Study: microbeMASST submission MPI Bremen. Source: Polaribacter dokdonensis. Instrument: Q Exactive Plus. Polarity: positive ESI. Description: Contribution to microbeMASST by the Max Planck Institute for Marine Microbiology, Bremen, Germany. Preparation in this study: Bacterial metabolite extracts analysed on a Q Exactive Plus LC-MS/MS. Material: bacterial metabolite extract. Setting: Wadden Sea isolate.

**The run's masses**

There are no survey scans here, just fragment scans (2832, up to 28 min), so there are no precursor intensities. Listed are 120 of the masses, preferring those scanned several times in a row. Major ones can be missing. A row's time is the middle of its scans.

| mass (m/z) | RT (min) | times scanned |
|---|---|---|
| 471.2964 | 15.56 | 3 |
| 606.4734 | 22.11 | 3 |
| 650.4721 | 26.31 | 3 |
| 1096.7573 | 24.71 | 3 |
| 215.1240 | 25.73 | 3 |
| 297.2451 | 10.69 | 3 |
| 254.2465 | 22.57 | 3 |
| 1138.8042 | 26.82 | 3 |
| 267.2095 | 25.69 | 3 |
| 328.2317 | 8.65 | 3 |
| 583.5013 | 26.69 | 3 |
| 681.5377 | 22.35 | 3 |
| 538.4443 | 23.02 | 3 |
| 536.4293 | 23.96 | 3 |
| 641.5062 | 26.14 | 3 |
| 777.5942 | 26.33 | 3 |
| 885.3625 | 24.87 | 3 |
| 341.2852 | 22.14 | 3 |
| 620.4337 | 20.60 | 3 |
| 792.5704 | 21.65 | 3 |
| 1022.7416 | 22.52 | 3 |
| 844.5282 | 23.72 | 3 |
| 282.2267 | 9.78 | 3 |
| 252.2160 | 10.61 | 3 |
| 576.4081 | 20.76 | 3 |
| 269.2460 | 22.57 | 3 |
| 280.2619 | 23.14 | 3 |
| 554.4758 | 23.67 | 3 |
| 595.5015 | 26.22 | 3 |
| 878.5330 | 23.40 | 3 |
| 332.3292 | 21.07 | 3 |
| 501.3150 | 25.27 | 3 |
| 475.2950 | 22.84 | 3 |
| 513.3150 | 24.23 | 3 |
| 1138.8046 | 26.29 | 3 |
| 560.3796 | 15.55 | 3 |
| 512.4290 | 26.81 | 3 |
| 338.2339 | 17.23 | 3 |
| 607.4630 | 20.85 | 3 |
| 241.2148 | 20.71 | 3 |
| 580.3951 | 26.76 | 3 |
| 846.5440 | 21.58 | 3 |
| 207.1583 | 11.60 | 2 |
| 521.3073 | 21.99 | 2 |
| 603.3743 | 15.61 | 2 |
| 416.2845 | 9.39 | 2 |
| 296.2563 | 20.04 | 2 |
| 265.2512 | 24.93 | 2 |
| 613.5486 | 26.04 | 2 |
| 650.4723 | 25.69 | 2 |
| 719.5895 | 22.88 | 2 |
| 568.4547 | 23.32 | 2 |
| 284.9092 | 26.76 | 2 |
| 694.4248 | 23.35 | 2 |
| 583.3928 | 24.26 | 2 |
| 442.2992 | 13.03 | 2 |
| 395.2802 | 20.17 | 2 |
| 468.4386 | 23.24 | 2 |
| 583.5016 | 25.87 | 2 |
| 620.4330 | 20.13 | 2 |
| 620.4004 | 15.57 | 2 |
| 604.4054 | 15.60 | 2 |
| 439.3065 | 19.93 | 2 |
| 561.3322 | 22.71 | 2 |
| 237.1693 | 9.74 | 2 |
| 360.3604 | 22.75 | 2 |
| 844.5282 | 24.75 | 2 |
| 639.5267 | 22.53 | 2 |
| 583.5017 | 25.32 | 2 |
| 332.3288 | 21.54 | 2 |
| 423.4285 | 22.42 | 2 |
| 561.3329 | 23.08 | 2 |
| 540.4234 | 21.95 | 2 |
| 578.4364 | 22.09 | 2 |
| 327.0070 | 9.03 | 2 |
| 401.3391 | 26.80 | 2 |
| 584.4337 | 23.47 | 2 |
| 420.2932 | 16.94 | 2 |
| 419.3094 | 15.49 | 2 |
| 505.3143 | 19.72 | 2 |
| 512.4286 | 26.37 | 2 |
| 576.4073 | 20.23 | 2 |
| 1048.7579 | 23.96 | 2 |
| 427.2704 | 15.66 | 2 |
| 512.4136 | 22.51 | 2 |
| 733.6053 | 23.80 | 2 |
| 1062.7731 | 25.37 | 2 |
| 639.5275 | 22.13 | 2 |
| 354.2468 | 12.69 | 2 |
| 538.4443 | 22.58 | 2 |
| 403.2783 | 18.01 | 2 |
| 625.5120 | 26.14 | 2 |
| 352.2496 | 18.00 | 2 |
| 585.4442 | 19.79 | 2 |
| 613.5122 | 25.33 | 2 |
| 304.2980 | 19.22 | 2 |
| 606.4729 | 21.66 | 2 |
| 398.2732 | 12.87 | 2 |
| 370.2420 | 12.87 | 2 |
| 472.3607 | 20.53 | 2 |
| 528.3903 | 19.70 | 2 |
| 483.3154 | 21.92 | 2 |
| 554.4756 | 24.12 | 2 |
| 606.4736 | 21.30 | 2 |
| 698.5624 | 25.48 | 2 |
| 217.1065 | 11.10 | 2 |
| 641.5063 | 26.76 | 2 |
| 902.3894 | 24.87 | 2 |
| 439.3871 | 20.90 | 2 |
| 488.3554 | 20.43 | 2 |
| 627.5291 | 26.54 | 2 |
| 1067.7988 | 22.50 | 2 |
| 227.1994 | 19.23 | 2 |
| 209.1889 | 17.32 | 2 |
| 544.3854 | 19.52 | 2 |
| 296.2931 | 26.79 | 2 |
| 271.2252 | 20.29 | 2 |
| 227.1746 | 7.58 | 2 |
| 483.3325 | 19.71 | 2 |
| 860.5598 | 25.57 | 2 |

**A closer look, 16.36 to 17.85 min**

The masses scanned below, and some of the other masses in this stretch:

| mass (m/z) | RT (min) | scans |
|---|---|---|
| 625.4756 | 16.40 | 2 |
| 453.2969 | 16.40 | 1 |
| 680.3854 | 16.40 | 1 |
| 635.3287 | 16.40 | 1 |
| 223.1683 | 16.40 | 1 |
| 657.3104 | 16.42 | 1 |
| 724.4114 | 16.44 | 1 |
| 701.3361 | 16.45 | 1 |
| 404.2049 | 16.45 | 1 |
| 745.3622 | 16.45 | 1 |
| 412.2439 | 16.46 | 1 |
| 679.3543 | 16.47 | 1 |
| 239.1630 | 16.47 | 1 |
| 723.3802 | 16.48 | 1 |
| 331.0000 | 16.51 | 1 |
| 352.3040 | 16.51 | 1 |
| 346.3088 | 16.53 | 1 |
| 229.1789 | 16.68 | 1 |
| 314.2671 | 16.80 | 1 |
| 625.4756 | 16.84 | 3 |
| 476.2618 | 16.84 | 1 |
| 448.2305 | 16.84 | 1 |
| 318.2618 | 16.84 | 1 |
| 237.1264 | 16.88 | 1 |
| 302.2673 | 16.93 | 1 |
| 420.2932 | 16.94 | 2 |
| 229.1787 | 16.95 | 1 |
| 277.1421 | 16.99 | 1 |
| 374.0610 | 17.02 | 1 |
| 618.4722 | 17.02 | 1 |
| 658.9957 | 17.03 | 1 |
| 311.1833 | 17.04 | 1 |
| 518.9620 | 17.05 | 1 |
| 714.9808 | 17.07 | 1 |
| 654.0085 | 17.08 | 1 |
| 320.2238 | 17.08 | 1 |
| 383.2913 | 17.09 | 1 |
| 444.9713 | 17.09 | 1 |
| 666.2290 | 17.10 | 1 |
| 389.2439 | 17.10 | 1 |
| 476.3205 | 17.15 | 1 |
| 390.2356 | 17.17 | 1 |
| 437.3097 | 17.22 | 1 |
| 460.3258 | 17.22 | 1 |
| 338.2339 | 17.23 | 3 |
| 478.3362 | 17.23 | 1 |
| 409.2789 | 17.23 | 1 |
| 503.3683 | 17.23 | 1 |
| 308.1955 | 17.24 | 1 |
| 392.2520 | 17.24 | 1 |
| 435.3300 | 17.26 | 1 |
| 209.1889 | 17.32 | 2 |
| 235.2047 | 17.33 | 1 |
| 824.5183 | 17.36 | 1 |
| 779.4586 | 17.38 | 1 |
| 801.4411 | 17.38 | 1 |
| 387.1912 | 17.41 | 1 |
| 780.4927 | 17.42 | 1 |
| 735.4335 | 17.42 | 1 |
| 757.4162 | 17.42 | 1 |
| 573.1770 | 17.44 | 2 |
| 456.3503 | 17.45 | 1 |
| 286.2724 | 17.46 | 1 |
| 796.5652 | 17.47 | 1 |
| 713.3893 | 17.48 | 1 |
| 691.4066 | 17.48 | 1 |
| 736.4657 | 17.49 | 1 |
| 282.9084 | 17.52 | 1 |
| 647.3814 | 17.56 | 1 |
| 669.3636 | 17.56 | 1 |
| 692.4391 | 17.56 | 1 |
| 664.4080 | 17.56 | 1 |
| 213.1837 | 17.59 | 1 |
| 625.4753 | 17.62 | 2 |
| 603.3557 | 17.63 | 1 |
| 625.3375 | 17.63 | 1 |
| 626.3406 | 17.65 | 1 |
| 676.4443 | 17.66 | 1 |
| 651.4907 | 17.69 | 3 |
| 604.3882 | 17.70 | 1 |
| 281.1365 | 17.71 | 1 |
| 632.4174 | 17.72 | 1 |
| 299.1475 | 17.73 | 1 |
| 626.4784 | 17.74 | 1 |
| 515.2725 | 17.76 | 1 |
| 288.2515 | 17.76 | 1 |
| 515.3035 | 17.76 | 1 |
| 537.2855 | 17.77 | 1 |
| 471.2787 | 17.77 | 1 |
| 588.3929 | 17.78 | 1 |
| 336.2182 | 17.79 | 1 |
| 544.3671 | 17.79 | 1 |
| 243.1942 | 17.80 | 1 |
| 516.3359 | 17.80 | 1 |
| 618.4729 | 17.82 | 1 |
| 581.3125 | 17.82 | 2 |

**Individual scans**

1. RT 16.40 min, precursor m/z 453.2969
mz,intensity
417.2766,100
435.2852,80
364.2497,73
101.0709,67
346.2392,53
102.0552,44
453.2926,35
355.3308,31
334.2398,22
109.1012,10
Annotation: Precursor loses 2 H2O to 417.2766. By mass alone: 109.1012 C8H13+, 102.0552 C4H8NO2+, 101.0709 C4H9N2O+.

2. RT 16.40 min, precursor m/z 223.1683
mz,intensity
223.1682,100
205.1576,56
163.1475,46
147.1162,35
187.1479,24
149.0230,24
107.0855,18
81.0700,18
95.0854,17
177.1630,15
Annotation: Ion formula C14H23O2+; adduct and structure open.
Annotated peaks: 223.1682 C14H23O2+ precursor | 205.1576 C14H21O+ (H2O lost) | 187.1479 C14H19+ (2 H2O lost) | 177.1630 C13H21+ (CH2O2 lost) | 163.1475 C12H19+ (C2H4O2 lost) | 147.1162 C11H15+ (C3H8O2 lost) | 107.0855 C8H11+ | 95.0854 C7H11+ | 81.0700 C6H9+

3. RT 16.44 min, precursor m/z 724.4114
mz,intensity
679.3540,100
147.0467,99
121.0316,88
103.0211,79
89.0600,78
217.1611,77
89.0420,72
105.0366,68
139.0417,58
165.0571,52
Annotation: By mass alone: 89.0600 C4H9O2+. Possible markers: 89.0600 (polyethylene glycol unit).

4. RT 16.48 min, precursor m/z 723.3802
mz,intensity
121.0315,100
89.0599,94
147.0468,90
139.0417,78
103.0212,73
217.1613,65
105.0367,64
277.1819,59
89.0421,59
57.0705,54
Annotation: By mass alone: 89.0599 C4H9O2+, 57.0705 C4H9+. Possible markers: 89.0599 (polyethylene glycol unit).

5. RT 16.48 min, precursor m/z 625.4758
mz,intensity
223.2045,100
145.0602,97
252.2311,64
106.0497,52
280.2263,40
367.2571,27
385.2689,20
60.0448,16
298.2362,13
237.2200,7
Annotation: C35H65N2O7+; most likely C35H64N2O7 as [M+H]+. No structure assigned.
Ranked candidates for C35H64N2O7 [M+H]+: CC(C)CCCCCCCC=CCCC(=O)OC(CCCCCCCCCC(C)C)CC(=O)NCC(=O)NC(CO)C(=O)O (in silico): 0.06 | CCCCCC=CCCCCCCCC(=O)OC(CCCCCCC)CCCCCCC(=O)NCC(=O)NC(CO)C(=O)O: 0.05 | not listed: 0.89
Annotated peaks: 385.2689 C20H37N2O5+ | 298.2362 C17H32NO3+ | 280.2263 C17H30NO2+ | 252.2311 C16H30NO+ | 223.2045 C15H27O+ | 145.0602 C5H9N2O3+ | 106.0497 C3H8NO3+ | 60.0448 C2H6NO+

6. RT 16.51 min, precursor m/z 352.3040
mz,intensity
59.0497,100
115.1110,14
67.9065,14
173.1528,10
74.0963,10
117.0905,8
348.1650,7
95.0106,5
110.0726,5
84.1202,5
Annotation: C18H42NO5+; most likely C18H38O5 as [M+NH4]+. No structure assigned. Likely class: Organooxygen compounds.
Annotated peaks: 173.1528 C10H21O2+ | 117.0905 C6H13O2+ | 115.1110 C7H15O+ | 59.0497 C3H7O+

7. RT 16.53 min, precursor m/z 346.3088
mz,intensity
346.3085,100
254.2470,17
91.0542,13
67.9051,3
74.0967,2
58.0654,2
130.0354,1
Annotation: [M]+ of C23H40NO; a weak lead is CC(=O)CCCCCCCCCCCC[N+](C)(C)Cc1ccccc1 or something close to it. Likely class: Benzene and substituted derivatives.
Annotated peaks: 346.3085 C23H40NO+ precursor | 254.2470 C16H32NO+ (C7H8 lost) | 91.0542 C7H7+ | 74.0967 C4H12N+ | 58.0654 C3H8N+

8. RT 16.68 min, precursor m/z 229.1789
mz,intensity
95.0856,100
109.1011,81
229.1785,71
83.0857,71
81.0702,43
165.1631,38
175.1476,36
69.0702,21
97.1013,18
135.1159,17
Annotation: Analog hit: Dodecanedioic acid | O=C(O)CCCCCCCCCCC(=O)O | [M+H-H2O]+ | delta +16.0313 | +CH4. Ion formula C13H25O3+. The link is tentative.
Annotated peaks: 229.1785 C13H25O3+ precursor | 175.1476 C13H19+ (3 H2O lost) | 165.1631 C12H21+ (CH2O2 + H2O lost) | 135.1159 C10H15+ | 109.1011 C8H13+ | 97.1013 C7H13+ | 95.0856 C7H11+ | 83.0857 C6H11+ | 81.0702 C6H9+ | 69.0702 C5H9+

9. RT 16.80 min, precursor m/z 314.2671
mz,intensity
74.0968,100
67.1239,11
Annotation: Ion formula C18H36NO3+; adduct and structure open. This scan alone may not settle the call.
Annotated peaks: 74.0968 C4H12N+

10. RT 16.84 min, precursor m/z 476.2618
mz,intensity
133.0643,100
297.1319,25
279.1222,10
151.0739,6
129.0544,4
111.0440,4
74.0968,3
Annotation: Tentative composition C26H38NO7+.
Annotated peaks: 297.1319 C15H21O6+ | 279.1222 C15H19O5+ | 133.0643 C9H9O+ | 129.0544 C6H9O3+

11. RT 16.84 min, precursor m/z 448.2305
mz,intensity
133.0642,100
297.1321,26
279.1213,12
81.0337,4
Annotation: C24H34NO7+; most likely C24H30O7 as [M+NH4]+. No structure assigned. Likely class: Benzene and substituted derivatives.
Annotated peaks: 297.1321 C15H21O6+ | 279.1213 C15H19O5+ | 133.0642 C9H9O+ | 81.0337 C5H5O+

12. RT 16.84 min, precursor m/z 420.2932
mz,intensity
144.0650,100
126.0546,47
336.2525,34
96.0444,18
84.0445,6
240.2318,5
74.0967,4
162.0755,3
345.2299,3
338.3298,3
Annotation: C21H42NO7+; most likely C21H41NO7 as [M+H]+. No structure assigned.
Ranked candidates for C21H41NO7 [M+H]+: CCCCCCCCCCCCCCOC(=O)NC1C(O)OC(CO)C(O)C1O: 0.13 | CCCCCCCCCCCCC(O)CC(=O)NC1C(O)OC(CO)C(O)C1O (in silico): 0.09 | CCCCCCCCCCCCCCOC(=O)NC(C=O)C(O)C(O)C(O)CO: 0.06 | CCCCCCCCCCCCC(O)CC(=O)NC(C=O)C(O)C(O)C(O)CO (in silico): 0.03 | not listed: 0.69
Annotated peaks: 336.2525 C20H34NO3+ | 240.2318 C15H30NO+ | 144.0650 C6H10NO3+ | 126.0546 C6H8NO2+ | 96.0444 C5H6NO+ | 84.0445 C4H6NO+ | 74.0967 C4H12N+

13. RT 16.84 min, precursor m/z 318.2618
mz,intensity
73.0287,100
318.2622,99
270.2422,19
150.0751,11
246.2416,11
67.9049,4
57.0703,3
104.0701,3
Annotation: Tentative composition C17H36NO4+.
Annotated peaks: 318.2622 C17H36NO4+ precursor | 270.2422 C16H32NO2+ (CH4O2 lost) | 246.2416 C14H32NO2+ (C3H4O2 lost) | 150.0751 C5H12NO4+ | 73.0287 C3H5O2+

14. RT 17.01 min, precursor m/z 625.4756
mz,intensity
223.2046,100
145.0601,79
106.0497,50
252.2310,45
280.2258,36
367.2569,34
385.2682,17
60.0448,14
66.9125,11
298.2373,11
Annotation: C35H65N2O7+; most likely C35H64N2O7 as [M+H]+. No structure assigned. Likely class: Carboxylic acids and derivatives.
Ranked candidates for C35H64N2O7 [M+H]+: CC(C)CCCCCCCC=CCCC(=O)OC(CCCCCCCCCC(C)C)CC(=O)NCC(=O)NC(CO)C(=O)O (in silico): 0.06 | CCCCCC=CCCCCCCCC(=O)OC(CCCCCCC)CCCCCCC(=O)NCC(=O)NC(CO)C(=O)O: 0.05 | not listed: 0.89
Annotated peaks: 385.2682 C20H37N2O5+ | 298.2373 C17H32NO3+ | 280.2258 C17H30NO2+ | 252.2310 C16H30NO+ | 223.2046 C15H27O+ | 145.0601 C5H9N2O3+ | 106.0497 C3H8NO3+ | 60.0448 C2H6NO+

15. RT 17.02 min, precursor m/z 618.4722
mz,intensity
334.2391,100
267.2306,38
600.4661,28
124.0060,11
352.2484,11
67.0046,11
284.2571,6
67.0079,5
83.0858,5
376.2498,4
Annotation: Ion formula C34H68NO6S+; adduct and structure open.

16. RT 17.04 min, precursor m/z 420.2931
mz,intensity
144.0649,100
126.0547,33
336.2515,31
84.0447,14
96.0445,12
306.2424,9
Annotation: C21H42NO7+; most likely C21H41NO7 as [M+H]+. No structure assigned.
Ranked candidates for C21H41NO7 [M+H]+: CCCCCCCCCCCCCCOC(=O)NC1C(O)OC(CO)C(O)C1O: 0.13 | CCCCCCCCCCCCC(O)CC(=O)NC1C(O)OC(CO)C(O)C1O (in silico): 0.09 | CCCCCCCCCCCCCCOC(=O)NC(C=O)C(O)C(O)C(O)CO: 0.06 | CCCCCCCCCCCCC(O)CC(=O)NC(C=O)C(O)C(O)C(O)CO (in silico): 0.03 | not listed: 0.69
Annotated peaks: 306.2424 C19H32NO2+ | 144.0649 C6H10NO3+ | 126.0547 C6H8NO2+ | 96.0445 C5H6NO+ | 84.0447 C4H6NO+

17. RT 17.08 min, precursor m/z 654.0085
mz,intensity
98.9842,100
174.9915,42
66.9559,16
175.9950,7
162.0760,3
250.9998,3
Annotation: Tentative composition C18H37Cl6O8P2+. What was isolated is the M+1 isotope of that ion.

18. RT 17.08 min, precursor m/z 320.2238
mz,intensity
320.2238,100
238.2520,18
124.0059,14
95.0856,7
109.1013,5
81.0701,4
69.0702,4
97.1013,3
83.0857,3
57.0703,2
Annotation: Tentative composition C16H34NO3S+.
Annotated peaks: 320.2238 C16H34NO3S+ precursor | 238.2520 C16H32N+ (H2O3S lost) | 124.0059 C2H6NO3S+ | 109.1013 C8H13+ | 97.1013 C7H13+ | 95.0856 C7H11+ | 83.0857 C6H11+ | 81.0701 C6H9+ | 69.0702 C5H9+ | 57.0703 C4H9+

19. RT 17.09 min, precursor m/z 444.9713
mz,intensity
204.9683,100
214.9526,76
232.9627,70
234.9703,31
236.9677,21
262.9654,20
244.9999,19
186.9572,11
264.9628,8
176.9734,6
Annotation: Likely inorganic or metal-containing ion.

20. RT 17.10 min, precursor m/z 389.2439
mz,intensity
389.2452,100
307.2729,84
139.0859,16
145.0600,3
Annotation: Ranked ion formulas (unconfirmed): C19H37N2O4S+, score 0.41.

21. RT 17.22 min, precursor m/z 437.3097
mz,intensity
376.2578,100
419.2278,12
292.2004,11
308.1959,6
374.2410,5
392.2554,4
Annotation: Ranked ion formulas (unconfirmed): C23H41N4O4+, score 0.30.

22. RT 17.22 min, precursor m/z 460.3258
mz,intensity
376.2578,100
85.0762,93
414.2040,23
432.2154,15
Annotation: Ranked ion formulas (unconfirmed): C25H42N5O3+, score 0.28. By mass alone: 85.0762 C4H9N2+.

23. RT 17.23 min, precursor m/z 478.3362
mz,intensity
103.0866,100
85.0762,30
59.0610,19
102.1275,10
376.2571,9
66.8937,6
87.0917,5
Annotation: Ranked ion formulas (unconfirmed): C25H44N5O4+, score 0.41. By mass alone: 103.0866 C4H11N2O+, 102.1275 C6H16N+, 87.0917 C4H11N2+, 85.0762 C4H9N2+, 59.0610 C2H7N2+.

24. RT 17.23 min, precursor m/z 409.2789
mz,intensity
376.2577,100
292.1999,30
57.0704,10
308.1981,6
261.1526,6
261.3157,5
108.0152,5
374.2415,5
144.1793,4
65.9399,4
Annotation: Tentative composition C21H37N4O4+. Another ion of the same compound would help confirm this.

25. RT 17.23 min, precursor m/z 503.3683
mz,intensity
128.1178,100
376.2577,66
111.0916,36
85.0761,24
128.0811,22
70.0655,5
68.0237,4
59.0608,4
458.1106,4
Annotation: By mass alone: 128.1178 C6H14N3+, 128.0811 C5H10N3O+, 111.0916 C6H11N2+, 85.0761 C4H9N2+.

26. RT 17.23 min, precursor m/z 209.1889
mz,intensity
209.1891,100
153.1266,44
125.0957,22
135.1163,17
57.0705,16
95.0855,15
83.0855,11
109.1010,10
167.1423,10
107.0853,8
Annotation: Ion formula C14H25O+; adduct and structure open.
Annotated peaks: 209.1891 C14H25O+ precursor | 167.1423 C11H19O+ (C3H6 lost) | 153.1266 C10H17O+ (C4H8 lost) | 135.1163 C10H15+ (C4H10O lost) | 125.0957 C8H13O+ (C6H12 lost) | 109.1010 C8H13+ | 107.0853 C8H11+ | 95.0855 C7H11+ | 83.0855 C6H11+ | 57.0705 C4H9+

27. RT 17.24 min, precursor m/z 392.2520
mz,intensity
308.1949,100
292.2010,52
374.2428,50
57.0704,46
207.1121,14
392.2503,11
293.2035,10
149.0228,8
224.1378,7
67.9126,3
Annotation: C21H34N3O4+; most likely C21H33N3O4 as [M+H]+. No structure assigned.
Ranked candidates for C21H33N3O4 [M+H]+: CC(C)(C)C(=O)Nc1cc(NC(=O)C(C)(C)C)c(O)c(NC(=O)C(C)(C)C)c1 (in silico): 0.19 | not listed: 0.81
Annotated peaks: 392.2503 C21H34N3O4+ precursor | 374.2428 C21H32N3O3+ (H2O lost) | 292.2010 C16H26N3O2+ | 207.1121 C11H15N2O2+ | 149.0228 C8H5O3+ | 57.0704 C4H9+

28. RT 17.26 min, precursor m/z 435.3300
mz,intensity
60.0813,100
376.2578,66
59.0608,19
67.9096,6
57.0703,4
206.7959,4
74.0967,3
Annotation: Ranked ion formulas (unconfirmed): C24H43N4O3+, score 0.58. If right, neutral C24H42N4O3, [M+H]+. Under C24H43N4O3+: fragment formulas: 376.2578 C21H34N3O3+, 60.0813 C3H10N+, 59.0608 C2H7N2+, 57.0703 C4H9+. Precursor loses C3H9N to 376.2578.

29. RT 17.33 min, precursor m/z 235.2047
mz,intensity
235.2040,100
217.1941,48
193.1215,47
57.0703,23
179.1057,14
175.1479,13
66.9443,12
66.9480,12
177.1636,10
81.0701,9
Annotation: Tentative composition C16H27O+.
Ranked candidates for C16H26O [M+H]+: CC(C)C1OC2CCCCC2C2=CCCCC21: 0.16 | CCCC1OC2CCCCC2C2=CCCCC21: 0.09 | 2-butyl-4-prop-2-enyl-1-oxaspiro[4.5]dec-3-ene, C=CCC1=CC(CCCC)OC12CCCCC2: 0.06 | C=C1CC2(C)OC3(CC2C(C)C)C(C)CCC13: 0.06 | not listed: 0.63
Annotated peaks: 235.2040 C16H27O+ precursor | 217.1941 C16H25+ (H2O lost) | 177.1636 C13H21+ (C3H6O lost) | 175.1479 C13H19+ (C3H8O lost) | 81.0701 C6H9+ | 57.0703 C4H9+

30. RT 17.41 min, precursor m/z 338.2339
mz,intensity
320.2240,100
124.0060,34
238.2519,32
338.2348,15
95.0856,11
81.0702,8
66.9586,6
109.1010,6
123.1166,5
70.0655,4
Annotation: C16H36NO4S+; most likely C16H35NO4S as [M+H]+. No structure assigned.
Ranked candidates for C16H35NO4S [M+H]+: CCCCCCCCCCCCCC(O)C(N)CS(=O)(=O)O (in silico): 0.14 | CCCCCCCCCCCCC(O)CC(N)CS(=O)(=O)O (in silico): 0.04 | not listed: 0.82
Annotated peaks: 338.2348 C16H36NO4S+ precursor | 320.2240 C16H34NO3S+ (H2O lost) | 238.2519 C16H32N+ | 124.0060 C2H6NO3S+ | 123.1166 C9H15+ | 109.1010 C8H13+ | 95.0856 C7H11+ | 81.0702 C6H9+ | 70.0655 C4H8N+

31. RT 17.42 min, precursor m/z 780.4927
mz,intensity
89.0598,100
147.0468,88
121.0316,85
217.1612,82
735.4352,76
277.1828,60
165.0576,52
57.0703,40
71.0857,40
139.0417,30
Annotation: By mass alone: 89.0598 C4H9O2+, 71.0857 C5H11+, 57.0703 C4H9+. Possible markers: 89.0598 (polyethylene glycol unit).

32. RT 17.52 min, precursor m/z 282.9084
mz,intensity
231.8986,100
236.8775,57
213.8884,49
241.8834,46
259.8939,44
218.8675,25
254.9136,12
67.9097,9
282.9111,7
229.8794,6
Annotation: Likely inorganic or metal-containing ion.

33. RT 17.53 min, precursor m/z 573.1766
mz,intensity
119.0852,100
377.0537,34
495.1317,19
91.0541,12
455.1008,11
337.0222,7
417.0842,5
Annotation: Precursor loses C6H6 to 495.1317. By mass alone: 119.0852 C9H11+, 91.0541 C7H7+.

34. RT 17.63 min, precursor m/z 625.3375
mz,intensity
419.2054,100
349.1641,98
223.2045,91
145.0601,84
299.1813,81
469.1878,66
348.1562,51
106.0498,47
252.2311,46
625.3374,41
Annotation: By mass alone: 145.0601 C5H9N2O3+, 106.0498 C3H8NO3+.

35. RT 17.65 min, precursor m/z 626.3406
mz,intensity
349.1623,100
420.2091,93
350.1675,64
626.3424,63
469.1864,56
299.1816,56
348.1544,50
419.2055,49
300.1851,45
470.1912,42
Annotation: No annotation.

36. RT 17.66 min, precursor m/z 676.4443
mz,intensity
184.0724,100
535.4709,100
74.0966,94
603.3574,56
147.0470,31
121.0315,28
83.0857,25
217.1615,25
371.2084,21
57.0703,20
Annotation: Ranked ion formulas (unconfirmed): C35H66NO9S+, score 0.10. By mass alone: 83.0857 C6H11+, 74.0966 C4H12N+, 57.0703 C4H9+.

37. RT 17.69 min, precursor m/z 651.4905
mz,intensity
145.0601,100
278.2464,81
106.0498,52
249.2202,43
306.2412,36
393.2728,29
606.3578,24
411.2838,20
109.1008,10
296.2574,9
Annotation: C37H67N2O7+; most likely C37H66N2O7 as [M+H]+. No structure assigned.
Annotated peaks: 411.2838 C22H39N2O5+ | 393.2728 C22H37N2O4+ | 306.2412 C19H32NO2+ | 296.2574 C18H34NO2+ | 278.2464 C18H32NO+ | 249.2202 C17H29O+ | 145.0601 C5H9N2O3+ | 109.1008 C8H13+ | 106.0498 C3H8NO3+

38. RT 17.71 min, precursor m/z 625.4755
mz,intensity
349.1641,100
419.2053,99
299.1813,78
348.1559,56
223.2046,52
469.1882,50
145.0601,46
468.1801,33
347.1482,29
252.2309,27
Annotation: Ion formula C35H65N2O7+; adduct and structure open. This scan alone may not settle the call. Much of the strong signal is not assigned to this ion.

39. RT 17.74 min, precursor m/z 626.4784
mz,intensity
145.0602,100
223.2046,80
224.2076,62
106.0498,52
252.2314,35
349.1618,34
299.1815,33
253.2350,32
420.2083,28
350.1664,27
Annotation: C35H65N2O7+; most likely C35H64N2O7 as [M+H]+. No structure assigned. What was isolated is the M+1 isotope of that ion.

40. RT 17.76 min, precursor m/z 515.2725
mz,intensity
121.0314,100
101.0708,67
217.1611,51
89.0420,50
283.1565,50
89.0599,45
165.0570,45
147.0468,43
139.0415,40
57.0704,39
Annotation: By mass alone: 101.0708 C4H9N2O+, 89.0599 C4H9O2+, 57.0704 C4H9+. Possible markers: 89.0599 (polyethylene glycol unit).

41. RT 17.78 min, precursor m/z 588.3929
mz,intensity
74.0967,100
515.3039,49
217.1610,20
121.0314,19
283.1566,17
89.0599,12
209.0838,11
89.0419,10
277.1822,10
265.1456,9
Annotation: By mass alone: 89.0599 C4H9O2+, 74.0967 C4H12N+.

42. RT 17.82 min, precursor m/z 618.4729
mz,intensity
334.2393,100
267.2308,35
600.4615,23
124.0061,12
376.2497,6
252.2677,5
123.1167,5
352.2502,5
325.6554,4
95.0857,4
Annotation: Ion formula C34H68NO6S+; adduct and structure open.

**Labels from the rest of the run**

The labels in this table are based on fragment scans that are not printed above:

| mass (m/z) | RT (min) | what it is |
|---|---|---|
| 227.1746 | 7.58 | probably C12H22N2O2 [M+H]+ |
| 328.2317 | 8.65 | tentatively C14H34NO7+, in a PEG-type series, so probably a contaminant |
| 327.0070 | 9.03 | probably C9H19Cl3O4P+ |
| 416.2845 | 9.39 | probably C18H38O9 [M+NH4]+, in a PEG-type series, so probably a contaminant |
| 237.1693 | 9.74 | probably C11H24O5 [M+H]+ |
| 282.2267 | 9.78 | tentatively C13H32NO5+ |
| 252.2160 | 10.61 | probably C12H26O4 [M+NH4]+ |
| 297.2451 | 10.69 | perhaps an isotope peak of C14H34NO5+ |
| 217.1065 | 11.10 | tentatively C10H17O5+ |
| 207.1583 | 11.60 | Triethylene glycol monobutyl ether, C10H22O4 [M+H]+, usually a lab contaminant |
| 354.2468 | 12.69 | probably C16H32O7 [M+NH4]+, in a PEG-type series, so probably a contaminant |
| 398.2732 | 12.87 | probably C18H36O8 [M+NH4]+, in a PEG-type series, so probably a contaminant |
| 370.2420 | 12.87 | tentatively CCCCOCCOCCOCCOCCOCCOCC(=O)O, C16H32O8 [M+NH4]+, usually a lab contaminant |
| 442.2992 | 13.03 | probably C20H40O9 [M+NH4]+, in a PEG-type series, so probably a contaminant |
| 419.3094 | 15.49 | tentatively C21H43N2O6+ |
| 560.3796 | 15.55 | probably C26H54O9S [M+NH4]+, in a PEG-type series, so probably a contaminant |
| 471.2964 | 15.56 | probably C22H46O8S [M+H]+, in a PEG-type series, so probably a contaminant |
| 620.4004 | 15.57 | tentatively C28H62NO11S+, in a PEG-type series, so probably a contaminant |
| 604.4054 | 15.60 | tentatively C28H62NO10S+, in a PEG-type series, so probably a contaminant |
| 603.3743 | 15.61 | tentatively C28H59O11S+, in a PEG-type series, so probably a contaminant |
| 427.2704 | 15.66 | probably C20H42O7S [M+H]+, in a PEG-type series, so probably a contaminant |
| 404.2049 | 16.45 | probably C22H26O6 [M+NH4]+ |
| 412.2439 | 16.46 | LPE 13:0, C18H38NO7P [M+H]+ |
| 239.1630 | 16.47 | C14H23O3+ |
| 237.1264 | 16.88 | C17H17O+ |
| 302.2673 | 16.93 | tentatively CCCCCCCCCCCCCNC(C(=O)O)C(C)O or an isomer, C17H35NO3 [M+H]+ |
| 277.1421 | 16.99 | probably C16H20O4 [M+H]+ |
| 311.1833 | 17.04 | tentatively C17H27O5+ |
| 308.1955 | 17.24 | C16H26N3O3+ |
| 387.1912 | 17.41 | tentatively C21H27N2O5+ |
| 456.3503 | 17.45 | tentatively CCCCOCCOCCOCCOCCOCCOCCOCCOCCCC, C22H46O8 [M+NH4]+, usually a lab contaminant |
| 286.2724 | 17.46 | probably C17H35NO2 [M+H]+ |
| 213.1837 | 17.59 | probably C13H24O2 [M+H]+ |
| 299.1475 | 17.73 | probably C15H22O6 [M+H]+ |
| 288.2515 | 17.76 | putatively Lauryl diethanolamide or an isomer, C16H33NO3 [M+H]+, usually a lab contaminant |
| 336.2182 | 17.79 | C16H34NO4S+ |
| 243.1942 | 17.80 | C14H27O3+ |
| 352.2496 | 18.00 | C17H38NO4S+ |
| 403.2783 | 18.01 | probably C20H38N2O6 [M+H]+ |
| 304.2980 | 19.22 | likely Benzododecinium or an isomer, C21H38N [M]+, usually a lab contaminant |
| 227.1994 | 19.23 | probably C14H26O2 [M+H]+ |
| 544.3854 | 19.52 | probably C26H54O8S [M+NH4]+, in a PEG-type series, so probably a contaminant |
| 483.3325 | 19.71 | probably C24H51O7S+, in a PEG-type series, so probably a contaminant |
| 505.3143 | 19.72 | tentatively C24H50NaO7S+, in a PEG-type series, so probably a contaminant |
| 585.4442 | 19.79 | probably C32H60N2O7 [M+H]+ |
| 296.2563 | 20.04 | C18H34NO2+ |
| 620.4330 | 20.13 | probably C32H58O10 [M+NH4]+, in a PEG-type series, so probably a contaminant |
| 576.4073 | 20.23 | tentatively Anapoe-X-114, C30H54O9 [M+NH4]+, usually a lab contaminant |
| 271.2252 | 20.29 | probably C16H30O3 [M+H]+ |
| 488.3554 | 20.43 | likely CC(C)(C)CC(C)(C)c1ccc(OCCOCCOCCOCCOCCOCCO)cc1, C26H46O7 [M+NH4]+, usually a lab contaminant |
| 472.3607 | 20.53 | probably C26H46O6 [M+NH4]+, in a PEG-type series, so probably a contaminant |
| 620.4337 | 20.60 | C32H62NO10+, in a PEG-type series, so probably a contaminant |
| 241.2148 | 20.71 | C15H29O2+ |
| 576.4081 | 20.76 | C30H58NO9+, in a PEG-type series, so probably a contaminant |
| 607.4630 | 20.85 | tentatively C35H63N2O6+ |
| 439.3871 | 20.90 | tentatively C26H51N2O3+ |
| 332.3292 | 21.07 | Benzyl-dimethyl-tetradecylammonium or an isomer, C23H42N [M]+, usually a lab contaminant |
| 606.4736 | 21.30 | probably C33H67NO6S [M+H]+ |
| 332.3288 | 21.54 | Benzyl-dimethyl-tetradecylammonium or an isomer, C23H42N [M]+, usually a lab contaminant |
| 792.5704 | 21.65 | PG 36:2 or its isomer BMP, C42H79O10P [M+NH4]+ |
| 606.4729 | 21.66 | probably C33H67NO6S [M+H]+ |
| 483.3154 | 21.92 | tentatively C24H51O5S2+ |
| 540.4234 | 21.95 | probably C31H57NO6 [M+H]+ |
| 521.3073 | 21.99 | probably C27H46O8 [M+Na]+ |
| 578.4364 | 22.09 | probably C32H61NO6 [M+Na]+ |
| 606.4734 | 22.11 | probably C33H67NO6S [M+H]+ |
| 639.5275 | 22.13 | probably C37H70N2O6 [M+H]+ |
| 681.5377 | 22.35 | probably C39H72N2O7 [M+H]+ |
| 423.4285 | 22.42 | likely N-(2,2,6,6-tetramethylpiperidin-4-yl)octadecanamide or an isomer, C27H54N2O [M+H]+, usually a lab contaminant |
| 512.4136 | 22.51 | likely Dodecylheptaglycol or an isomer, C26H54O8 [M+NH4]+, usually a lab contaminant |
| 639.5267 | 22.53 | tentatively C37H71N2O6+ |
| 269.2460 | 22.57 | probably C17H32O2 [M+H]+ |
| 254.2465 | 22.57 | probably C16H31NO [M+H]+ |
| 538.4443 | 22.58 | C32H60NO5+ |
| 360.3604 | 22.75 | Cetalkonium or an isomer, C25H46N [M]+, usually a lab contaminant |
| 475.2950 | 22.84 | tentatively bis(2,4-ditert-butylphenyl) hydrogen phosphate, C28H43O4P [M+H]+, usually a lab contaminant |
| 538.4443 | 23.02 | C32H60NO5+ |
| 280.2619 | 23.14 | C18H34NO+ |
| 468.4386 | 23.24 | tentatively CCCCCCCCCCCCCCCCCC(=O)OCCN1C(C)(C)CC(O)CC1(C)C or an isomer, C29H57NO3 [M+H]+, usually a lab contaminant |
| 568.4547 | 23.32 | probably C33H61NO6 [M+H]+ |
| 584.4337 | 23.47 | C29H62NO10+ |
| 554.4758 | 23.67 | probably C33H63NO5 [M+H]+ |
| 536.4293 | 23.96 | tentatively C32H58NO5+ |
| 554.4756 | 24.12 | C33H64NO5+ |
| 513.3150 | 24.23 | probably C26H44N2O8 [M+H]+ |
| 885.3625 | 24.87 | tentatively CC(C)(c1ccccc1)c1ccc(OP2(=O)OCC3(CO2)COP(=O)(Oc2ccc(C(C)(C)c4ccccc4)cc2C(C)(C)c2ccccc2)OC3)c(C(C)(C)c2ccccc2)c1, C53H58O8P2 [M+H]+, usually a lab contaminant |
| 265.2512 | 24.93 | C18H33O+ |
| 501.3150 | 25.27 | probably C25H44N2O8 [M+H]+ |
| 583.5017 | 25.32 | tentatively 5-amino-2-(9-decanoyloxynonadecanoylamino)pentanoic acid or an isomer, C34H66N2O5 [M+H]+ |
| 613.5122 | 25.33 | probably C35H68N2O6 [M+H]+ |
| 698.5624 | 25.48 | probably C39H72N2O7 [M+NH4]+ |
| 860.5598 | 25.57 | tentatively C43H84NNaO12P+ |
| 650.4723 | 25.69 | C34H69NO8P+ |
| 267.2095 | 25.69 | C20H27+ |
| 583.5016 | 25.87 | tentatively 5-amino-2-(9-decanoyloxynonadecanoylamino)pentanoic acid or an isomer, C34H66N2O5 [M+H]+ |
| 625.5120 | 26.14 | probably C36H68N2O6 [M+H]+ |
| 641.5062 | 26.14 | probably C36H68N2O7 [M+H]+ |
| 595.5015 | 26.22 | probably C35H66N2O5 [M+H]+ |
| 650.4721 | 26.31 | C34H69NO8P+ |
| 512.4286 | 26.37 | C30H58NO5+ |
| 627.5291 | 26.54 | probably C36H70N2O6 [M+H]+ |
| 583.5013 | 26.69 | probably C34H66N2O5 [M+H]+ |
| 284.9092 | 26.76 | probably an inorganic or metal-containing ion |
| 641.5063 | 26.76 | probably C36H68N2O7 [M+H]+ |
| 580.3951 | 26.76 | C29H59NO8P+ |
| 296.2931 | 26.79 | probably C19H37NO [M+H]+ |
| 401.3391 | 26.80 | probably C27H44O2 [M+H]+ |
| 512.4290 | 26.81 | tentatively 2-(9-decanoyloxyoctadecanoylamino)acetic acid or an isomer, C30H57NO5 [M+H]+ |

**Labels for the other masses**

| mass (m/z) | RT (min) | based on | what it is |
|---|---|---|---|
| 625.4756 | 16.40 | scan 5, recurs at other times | probably C35H64N2O7 [M+H]+ (perhaps background, or a peak's tail) |
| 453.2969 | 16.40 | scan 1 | unknown |
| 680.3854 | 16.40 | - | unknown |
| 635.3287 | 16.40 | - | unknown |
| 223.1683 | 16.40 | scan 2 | C14H23O2+ |
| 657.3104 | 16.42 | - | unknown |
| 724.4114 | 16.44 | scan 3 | unknown |
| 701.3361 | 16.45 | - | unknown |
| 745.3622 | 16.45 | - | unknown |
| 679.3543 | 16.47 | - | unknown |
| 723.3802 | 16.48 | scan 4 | unknown |
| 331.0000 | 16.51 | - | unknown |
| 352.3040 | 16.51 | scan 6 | probably C18H38O5 [M+NH4]+ |
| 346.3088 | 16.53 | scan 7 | tentatively CC(=O)CCCCCCCCCCCC[N+](C)(C)Cc1ccccc1 or an isomer, C23H40NO [M]+, usually a lab contaminant |
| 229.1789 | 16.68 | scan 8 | C13H25O3+ |
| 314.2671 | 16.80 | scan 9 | probably C18H36NO3+ |
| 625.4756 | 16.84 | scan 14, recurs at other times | probably C35H64N2O7 [M+H]+ (perhaps background, or a peak's tail) |
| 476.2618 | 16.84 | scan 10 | tentatively C26H38NO7+ |
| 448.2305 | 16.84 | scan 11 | probably C24H30O7 [M+NH4]+ |
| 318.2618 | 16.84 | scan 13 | tentatively C17H36NO4+ |
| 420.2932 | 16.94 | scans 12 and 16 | probably C21H41NO7 [M+H]+ |
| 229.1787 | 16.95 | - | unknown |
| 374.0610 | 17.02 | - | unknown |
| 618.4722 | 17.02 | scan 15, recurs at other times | probably C34H68NO6S+ (perhaps background, or a peak's tail) |
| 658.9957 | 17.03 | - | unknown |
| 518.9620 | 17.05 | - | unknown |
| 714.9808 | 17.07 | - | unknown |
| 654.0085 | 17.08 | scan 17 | perhaps an isotope peak of C18H37Cl6O8P2+ |
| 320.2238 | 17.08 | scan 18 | tentatively C16H34NO3S+ |
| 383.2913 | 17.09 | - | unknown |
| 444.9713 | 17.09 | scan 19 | probably an inorganic or metal-containing ion |
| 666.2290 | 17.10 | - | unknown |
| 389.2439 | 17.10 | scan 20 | unknown |
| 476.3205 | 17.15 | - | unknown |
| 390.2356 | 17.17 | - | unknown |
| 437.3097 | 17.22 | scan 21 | unknown |
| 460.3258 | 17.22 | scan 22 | unknown |
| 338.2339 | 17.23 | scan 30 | probably C16H35NO4S [M+H]+ |
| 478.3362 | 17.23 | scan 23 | unknown |
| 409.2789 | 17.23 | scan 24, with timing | probably [M+NH4]+ of the molecule that gives 392.2520 (C21H33N3O4) |
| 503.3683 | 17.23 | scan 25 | unknown |
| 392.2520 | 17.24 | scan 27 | probably C21H33N3O4 [M+H]+ |
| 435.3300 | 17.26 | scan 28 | unknown |
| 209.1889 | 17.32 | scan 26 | C14H25O+ |
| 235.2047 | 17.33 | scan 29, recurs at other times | tentatively C16H27O+ (perhaps background, or a peak's tail) |
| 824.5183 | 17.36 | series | probably an ethoxylated polymer, one of a series 44.026 Da apart in neutral mass |
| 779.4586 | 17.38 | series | probably an ethoxylated polymer, one of a series 44.026 Da apart in neutral mass |
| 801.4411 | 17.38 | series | probably an ethoxylated polymer, one of a series 44.026 Da apart in neutral mass |
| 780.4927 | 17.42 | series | probably an ethoxylated polymer, one of a series 44.026 Da apart in neutral mass |
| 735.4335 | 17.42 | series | probably an ethoxylated polymer, one of a series 44.026 Da apart in neutral mass |
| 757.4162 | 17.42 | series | probably an ethoxylated polymer, one of a series 44.026 Da apart in neutral mass |
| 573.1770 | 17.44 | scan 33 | unknown |
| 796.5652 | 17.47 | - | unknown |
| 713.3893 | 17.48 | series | probably an ethoxylated polymer, one of a series 44.026 Da apart in neutral mass |
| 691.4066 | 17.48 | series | probably an ethoxylated polymer, one of a series 44.026 Da apart in neutral mass |
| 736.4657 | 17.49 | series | probably an ethoxylated polymer, one of a series 44.026 Da apart in neutral mass |
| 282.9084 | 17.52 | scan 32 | probably an inorganic or metal-containing ion |
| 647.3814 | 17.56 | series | probably an ethoxylated polymer, one of a series 44.026 Da apart in neutral mass |
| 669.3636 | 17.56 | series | probably an ethoxylated polymer, one of a series 44.026 Da apart in neutral mass |
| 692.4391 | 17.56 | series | probably an ethoxylated polymer, one of a series 44.026 Da apart in neutral mass |
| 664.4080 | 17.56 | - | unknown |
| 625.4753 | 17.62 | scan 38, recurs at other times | probably C35H65N2O7+ (the spectrum may be mixed) (perhaps background, or a peak's tail) |
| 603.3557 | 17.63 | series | probably an ethoxylated polymer, one of a series 44.026 Da apart in neutral mass |
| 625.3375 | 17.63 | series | probably an ethoxylated polymer, one of a series 44.026 Da apart in neutral mass |
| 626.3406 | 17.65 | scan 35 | unknown |
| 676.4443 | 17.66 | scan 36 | unknown |
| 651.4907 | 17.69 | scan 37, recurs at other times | probably C37H66N2O7 [M+H]+ (perhaps background, or a peak's tail) |
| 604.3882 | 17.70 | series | probably an ethoxylated polymer, one of a series 44.026 Da apart in neutral mass |
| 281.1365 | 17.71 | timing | probably [M+H-H2O]+ of the molecule that gives 299.1475 (C15H22O6) |
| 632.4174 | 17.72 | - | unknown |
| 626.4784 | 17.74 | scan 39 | perhaps an isotope peak of C35H65N2O7+ |
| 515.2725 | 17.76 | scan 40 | unknown |
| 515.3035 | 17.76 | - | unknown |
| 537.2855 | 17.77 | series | probably an ethoxylated polymer, one of a series 44.026 Da apart in neutral mass |
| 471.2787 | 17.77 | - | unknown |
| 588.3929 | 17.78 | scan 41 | unknown |
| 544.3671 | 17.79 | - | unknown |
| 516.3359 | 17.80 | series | probably an ethoxylated polymer, one of a series 44.026 Da apart in neutral mass |
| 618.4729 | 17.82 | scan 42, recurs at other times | probably C34H68NO6S+ (perhaps background, or a peak's tail) |
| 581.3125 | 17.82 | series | probably an ethoxylated polymer, one of a series 44.026 Da apart in neutral mass |
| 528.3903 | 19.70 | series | probably an ethoxylated polymer, one of a series 44.026 Da apart in neutral mass |
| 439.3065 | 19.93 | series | probably an ethoxylated polymer, one of a series 44.026 Da apart in neutral mass |
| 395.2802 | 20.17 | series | probably an ethoxylated polymer, one of a series 44.026 Da apart in neutral mass |
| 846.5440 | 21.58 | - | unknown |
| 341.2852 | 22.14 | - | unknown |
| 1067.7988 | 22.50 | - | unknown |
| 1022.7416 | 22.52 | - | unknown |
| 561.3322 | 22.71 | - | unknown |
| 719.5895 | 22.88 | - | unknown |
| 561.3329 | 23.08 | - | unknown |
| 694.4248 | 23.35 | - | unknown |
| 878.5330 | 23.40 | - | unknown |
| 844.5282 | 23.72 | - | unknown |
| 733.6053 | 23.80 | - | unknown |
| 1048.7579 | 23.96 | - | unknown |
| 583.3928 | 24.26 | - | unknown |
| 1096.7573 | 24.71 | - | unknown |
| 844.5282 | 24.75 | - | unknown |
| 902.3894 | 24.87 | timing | probably [M+NH4]+ of the molecule that gives 885.3625 (C53H58O8P2), usually a lab contaminant |
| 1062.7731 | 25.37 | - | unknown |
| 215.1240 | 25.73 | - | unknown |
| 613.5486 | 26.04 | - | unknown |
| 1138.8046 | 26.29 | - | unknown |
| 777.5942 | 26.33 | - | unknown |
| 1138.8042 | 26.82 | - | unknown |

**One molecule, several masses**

- At 17.24 min, 2 masses probably come from one molecule, C21H33N3O4: 392.2520 [M+H]+ and 409.2789 [M+NH4]+.
- At 17.73 min, 2 masses probably come from one molecule, C15H22O6: 299.1475 [M+H]+ and 281.1365 [M+H-H2O]+.
- At 24.87 min, 2 masses probably come from one molecule, tentatively CC(C)(c1ccccc1)c1ccc(OP2(=O)OCC3(CO2)COP(=O)(Oc2ccc(C(C)(C)c4ccccc4)cc2C(C)(C)c2ccccc2)OC3)c(C(C)(C)c2ccccc2)c1 (C53H58O8P2), usually a lab contaminant: 885.3625 [M+H]+ and 902.3894 [M+NH4]+.